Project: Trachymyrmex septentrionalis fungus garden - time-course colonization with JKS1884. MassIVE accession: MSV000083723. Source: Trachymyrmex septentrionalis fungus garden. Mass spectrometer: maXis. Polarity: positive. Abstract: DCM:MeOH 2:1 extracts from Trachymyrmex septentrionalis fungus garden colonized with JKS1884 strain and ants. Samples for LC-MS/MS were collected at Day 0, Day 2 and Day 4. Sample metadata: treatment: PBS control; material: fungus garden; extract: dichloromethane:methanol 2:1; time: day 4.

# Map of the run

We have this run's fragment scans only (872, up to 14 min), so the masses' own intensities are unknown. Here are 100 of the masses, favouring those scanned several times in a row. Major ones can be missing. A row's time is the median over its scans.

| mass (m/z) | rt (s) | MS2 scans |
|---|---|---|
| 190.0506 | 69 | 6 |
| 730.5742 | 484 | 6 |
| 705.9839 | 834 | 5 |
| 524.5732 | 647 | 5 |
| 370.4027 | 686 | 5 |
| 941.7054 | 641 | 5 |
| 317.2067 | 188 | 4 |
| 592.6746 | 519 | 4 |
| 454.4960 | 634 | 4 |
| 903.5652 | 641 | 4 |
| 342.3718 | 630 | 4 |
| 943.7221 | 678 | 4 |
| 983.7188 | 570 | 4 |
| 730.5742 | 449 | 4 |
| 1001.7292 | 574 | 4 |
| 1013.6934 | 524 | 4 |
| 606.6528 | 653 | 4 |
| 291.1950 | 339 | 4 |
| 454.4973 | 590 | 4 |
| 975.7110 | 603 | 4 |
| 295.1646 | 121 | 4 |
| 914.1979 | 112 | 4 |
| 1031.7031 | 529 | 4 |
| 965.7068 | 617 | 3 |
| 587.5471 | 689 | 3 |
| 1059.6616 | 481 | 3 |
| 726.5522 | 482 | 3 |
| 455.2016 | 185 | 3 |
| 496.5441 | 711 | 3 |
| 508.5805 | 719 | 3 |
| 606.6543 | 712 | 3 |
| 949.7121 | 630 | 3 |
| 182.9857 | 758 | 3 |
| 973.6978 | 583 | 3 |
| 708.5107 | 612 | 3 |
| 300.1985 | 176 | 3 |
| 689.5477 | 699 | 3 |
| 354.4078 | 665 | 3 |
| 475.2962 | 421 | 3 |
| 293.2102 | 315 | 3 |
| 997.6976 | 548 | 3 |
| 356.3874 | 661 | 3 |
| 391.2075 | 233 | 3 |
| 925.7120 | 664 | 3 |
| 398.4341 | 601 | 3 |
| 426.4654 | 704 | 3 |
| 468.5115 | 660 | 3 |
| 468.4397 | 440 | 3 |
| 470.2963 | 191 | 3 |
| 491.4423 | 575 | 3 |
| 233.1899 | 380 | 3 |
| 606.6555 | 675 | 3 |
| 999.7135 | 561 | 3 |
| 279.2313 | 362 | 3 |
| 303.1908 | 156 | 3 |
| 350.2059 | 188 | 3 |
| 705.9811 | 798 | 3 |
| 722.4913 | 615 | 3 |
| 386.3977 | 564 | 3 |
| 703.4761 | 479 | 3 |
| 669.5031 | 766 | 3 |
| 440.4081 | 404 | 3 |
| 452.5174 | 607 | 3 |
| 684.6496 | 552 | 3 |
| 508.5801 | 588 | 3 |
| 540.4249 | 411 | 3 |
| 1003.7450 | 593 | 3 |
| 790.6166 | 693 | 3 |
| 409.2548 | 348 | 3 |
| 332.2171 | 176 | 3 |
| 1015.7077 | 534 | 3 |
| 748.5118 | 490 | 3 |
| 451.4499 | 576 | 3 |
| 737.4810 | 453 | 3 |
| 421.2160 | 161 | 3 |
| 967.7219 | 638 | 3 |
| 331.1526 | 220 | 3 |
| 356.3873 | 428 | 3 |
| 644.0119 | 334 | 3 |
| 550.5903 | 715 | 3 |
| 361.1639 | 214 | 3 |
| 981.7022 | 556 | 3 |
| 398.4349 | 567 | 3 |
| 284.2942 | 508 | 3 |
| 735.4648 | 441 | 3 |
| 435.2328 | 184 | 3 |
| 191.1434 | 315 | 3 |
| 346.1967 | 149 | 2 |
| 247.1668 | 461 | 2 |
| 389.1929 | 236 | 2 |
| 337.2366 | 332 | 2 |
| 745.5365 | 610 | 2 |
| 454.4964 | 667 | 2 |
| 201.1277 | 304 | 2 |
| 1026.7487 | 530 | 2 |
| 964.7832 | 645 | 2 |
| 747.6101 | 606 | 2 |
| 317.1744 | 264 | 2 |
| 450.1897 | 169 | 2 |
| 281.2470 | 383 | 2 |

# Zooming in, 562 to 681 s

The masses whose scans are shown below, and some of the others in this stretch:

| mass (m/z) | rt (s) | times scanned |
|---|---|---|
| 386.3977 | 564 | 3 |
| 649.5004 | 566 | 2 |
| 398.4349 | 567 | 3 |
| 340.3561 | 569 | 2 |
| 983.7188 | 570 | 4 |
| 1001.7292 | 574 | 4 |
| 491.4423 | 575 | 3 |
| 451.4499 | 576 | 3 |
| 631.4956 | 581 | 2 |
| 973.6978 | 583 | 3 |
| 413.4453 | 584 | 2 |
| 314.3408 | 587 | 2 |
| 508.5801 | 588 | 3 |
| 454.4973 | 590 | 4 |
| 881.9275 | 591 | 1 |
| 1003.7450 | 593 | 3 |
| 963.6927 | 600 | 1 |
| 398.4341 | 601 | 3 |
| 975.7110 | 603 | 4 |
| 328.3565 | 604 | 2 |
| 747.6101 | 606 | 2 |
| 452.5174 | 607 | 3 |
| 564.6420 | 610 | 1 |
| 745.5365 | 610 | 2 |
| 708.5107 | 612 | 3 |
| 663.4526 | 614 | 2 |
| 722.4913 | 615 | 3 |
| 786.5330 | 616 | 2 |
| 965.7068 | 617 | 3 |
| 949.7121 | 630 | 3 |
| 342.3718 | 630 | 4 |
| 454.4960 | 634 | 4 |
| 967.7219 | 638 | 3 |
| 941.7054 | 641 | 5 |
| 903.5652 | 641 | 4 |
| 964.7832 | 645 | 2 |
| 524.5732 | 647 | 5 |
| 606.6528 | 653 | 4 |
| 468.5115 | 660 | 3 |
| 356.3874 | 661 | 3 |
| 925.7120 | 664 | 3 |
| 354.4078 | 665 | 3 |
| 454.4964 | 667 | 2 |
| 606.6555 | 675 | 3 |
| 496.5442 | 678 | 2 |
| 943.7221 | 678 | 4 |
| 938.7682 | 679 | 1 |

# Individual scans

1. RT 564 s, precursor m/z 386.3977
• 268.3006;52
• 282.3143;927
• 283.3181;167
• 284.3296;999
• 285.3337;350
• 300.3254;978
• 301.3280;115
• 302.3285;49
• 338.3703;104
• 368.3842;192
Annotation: Tentative composition C24H52NO2+. This ion alone may not settle the call.

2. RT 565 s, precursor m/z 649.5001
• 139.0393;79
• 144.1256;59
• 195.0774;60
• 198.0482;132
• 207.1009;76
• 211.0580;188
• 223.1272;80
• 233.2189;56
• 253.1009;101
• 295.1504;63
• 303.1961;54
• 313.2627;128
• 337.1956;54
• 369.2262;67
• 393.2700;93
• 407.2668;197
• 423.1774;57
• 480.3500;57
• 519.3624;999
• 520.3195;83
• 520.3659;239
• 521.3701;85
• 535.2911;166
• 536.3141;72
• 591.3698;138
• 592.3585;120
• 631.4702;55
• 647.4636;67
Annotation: Tentative composition C37H70NaO7+. This scan alone may not settle the call.

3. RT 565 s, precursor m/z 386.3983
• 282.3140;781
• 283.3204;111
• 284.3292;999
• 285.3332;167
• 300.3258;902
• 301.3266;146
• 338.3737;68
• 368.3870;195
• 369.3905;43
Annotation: Tentative composition C24H52NO2+. This ion alone may not settle the call.

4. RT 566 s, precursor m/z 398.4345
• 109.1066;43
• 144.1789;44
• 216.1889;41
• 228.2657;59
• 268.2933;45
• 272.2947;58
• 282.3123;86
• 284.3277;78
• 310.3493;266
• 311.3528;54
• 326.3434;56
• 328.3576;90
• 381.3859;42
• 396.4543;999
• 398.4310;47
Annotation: Tentative composition C26H56NO+. Much of the strong signal is not assigned to this ion.

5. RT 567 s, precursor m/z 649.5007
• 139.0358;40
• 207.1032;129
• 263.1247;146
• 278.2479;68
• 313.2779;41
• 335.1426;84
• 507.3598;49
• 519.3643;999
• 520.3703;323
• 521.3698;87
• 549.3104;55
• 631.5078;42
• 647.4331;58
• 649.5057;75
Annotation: Tentative composition C37H70NaO7+. This scan alone may not settle the call.

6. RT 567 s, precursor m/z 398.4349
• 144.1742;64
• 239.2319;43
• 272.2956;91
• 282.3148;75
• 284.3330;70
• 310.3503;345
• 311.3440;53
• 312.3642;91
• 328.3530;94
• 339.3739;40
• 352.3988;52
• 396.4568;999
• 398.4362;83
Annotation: Tentative composition C26H56NO+. This scan alone may not settle the call. Much of the strong signal is not assigned to this ion.

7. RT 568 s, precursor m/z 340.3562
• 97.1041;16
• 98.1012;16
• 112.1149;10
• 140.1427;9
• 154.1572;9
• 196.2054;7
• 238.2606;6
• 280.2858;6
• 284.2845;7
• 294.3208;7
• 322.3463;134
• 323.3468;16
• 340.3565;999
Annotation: Likely formula C22H45NO ([M+H]+, ion C22H46NO+). Confidence 0.89.
Chance of each structure for C22H45NO [M+H]+: 2-[[(Z)-icos-11-enyl]amino]ethanol, CCCCCCCCC=CCCCCCCCCCCNCCO, p=0.28; 3-(nonadec-1-enylamino)propan-1-ol, CCCCCCCCCCCCCCCCCC=CNCCCO, p=0.06; CCCCCCCCCCCCCCCCC1CCC(O)C(C)N1 (in silico), p=0.03; none of these, p=0.63
Peak formulas, by exact mass: 340.3565 precursor; 322.3463 C22H44N+ loss of H2O

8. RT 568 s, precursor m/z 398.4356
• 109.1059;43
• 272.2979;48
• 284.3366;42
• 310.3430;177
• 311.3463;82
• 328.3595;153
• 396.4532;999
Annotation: Tentative composition C26H56NO+. This scan alone may not settle the call. Much of the strong signal is not assigned to this ion.

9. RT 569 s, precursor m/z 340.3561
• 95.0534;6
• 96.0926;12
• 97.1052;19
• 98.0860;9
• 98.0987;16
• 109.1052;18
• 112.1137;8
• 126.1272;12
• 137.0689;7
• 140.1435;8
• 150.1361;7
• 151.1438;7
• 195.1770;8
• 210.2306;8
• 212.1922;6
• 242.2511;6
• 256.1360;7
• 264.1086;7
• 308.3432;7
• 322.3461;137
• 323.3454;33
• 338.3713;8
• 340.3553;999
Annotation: Low-mass fragments fit 140.1435 C9H18N+, 112.1137 C7H14N+. No formula scored well. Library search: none.

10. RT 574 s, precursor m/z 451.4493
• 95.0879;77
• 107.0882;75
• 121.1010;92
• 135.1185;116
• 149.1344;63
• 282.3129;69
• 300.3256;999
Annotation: Tentative composition C30H59O2+. This scan alone may not settle the call. Much of the strong signal is not assigned to this ion.

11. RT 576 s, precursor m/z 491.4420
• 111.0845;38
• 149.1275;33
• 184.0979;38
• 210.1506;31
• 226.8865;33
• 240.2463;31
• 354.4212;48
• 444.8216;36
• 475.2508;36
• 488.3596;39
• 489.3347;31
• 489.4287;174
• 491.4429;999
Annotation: Tentative composition C30H60NaO3+. This scan alone may not settle the call.

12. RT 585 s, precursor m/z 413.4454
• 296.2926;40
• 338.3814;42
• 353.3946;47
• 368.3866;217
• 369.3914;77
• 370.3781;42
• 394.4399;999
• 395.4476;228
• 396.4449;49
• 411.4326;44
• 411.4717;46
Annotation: Tentative composition C26H57N2O+. This ion alone may not settle the call. Much of the strong signal is not assigned to this ion.

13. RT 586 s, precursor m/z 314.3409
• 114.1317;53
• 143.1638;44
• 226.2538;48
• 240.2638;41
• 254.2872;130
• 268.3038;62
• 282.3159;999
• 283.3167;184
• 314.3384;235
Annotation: Tentative composition C20H44NO+. This scan alone may not settle the call. Confidence 0.78.
Peak formulas, by exact mass: 282.3159 C19H40N+ loss of CH4O; 254.2872 C17H36N+ loss of C3H8O; 226.2538 C15H32N+ loss of C5H12O

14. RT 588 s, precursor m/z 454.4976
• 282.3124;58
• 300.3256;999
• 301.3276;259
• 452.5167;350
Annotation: Tentative composition C30H64NO+. Confidence 0.81.
Peak formulas, by exact mass: 300.3256 C19H42NO+

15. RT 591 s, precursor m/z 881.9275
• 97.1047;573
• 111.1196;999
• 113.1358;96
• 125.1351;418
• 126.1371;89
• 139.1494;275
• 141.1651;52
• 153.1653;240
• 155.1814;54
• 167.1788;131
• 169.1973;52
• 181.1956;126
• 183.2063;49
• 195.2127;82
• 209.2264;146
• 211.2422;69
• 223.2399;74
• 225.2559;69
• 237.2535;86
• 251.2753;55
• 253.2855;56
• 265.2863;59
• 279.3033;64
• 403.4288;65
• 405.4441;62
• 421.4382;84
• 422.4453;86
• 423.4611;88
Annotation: Low-mass fragments fit 153.1653 C11H21+, 141.1651 C10H21+, 139.1494 C10H19+. No formula scored well. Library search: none.

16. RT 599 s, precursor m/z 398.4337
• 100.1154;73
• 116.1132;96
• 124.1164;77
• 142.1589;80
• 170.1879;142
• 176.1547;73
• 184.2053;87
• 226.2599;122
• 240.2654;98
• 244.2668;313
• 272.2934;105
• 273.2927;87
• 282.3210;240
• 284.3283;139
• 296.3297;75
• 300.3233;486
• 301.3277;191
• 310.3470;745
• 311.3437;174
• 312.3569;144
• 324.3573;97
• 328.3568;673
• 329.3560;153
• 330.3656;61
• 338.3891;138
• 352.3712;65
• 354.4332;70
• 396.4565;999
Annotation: Tentative composition C26H56NO+. This scan alone may not settle the call.

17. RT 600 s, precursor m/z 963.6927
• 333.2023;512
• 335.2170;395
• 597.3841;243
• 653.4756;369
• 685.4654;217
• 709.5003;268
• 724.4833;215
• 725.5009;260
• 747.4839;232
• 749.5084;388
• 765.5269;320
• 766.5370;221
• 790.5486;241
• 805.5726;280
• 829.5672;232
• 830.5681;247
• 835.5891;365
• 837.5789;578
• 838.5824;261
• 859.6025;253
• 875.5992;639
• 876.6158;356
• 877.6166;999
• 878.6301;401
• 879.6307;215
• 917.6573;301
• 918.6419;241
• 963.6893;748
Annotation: Precursor loses C2H7N to 918.6419, C2H6O to 917.6573. No formula scored well. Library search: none.

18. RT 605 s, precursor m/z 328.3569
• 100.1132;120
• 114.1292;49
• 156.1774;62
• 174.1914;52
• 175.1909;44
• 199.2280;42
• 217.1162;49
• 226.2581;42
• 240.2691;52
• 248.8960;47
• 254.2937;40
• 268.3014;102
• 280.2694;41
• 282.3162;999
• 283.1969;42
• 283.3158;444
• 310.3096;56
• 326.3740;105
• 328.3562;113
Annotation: Likely formula C21H45NO ([M+H]+, ion C21H46NO+). This scan alone may not settle the call. Confidence 0.84.
Peak formulas, by exact mass: 328.3562 precursor; 282.3162 C19H40N+ loss of C2H6O; 268.3014 C18H38N+ loss of C3H8O; 240.2691 C16H34N+ loss of C5H12O; 114.1292 C7H16N+; 100.1132 C6H14N+

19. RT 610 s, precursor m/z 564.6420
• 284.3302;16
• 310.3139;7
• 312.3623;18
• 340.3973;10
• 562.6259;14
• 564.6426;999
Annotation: The ion is C39H82N+. This scan alone may not settle the call.

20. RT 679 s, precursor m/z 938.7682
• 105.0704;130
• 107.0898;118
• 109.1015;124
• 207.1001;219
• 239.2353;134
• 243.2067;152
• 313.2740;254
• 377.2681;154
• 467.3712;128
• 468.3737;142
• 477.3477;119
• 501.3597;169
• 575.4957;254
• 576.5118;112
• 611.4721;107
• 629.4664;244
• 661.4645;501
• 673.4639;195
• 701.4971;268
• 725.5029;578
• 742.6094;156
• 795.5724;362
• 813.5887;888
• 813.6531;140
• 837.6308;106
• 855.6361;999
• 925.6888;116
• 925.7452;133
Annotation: Low-mass fragments fit 109.1015 C8H13+, 105.0704 C8H9+. No formula scored well. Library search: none.

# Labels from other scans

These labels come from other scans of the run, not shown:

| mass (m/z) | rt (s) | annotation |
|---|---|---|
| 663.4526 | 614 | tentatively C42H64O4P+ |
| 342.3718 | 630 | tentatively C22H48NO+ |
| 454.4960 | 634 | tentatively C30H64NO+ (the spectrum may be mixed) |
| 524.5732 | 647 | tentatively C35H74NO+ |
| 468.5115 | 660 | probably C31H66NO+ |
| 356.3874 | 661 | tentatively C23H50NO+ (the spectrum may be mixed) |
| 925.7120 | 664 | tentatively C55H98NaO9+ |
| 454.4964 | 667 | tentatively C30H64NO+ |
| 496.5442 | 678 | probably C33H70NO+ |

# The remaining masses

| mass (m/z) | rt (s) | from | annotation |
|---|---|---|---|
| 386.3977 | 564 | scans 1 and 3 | tentatively C24H52NO2+ |
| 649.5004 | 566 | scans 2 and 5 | tentatively C37H70NaO7+ |
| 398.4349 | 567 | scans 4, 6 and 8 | tentatively C26H56NO+ (the spectrum may be mixed) |
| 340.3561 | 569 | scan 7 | probably C22H45NO [M+H]+ |
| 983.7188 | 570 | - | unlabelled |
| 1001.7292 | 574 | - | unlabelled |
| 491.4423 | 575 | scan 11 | tentatively C30H60NaO3+ |
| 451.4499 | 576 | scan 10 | tentatively C30H59O2+ (the spectrum may be mixed) |
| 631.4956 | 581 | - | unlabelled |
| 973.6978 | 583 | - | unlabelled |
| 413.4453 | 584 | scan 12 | tentatively C26H57N2O+ (the spectrum may be mixed) |
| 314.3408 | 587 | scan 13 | tentatively C20H44NO+ |
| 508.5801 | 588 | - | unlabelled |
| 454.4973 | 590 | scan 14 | tentatively C30H64NO+ |
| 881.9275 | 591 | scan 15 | unlabelled |
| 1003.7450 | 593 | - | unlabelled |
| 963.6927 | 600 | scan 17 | unlabelled |
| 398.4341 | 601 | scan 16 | tentatively C26H56NO+ |
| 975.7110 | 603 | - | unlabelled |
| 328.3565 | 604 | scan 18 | probably C21H45NO [M+H]+ |
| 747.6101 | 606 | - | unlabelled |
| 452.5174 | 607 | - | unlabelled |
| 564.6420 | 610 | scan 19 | probably C39H82N+ |
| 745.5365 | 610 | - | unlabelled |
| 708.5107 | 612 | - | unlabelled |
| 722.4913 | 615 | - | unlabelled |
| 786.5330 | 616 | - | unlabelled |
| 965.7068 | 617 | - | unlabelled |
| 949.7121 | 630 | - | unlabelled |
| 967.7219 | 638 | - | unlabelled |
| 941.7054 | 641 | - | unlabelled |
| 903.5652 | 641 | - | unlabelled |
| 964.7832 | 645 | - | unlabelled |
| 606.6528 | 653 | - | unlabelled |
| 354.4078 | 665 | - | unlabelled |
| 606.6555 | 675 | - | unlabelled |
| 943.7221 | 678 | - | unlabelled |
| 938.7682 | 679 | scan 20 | unlabelled |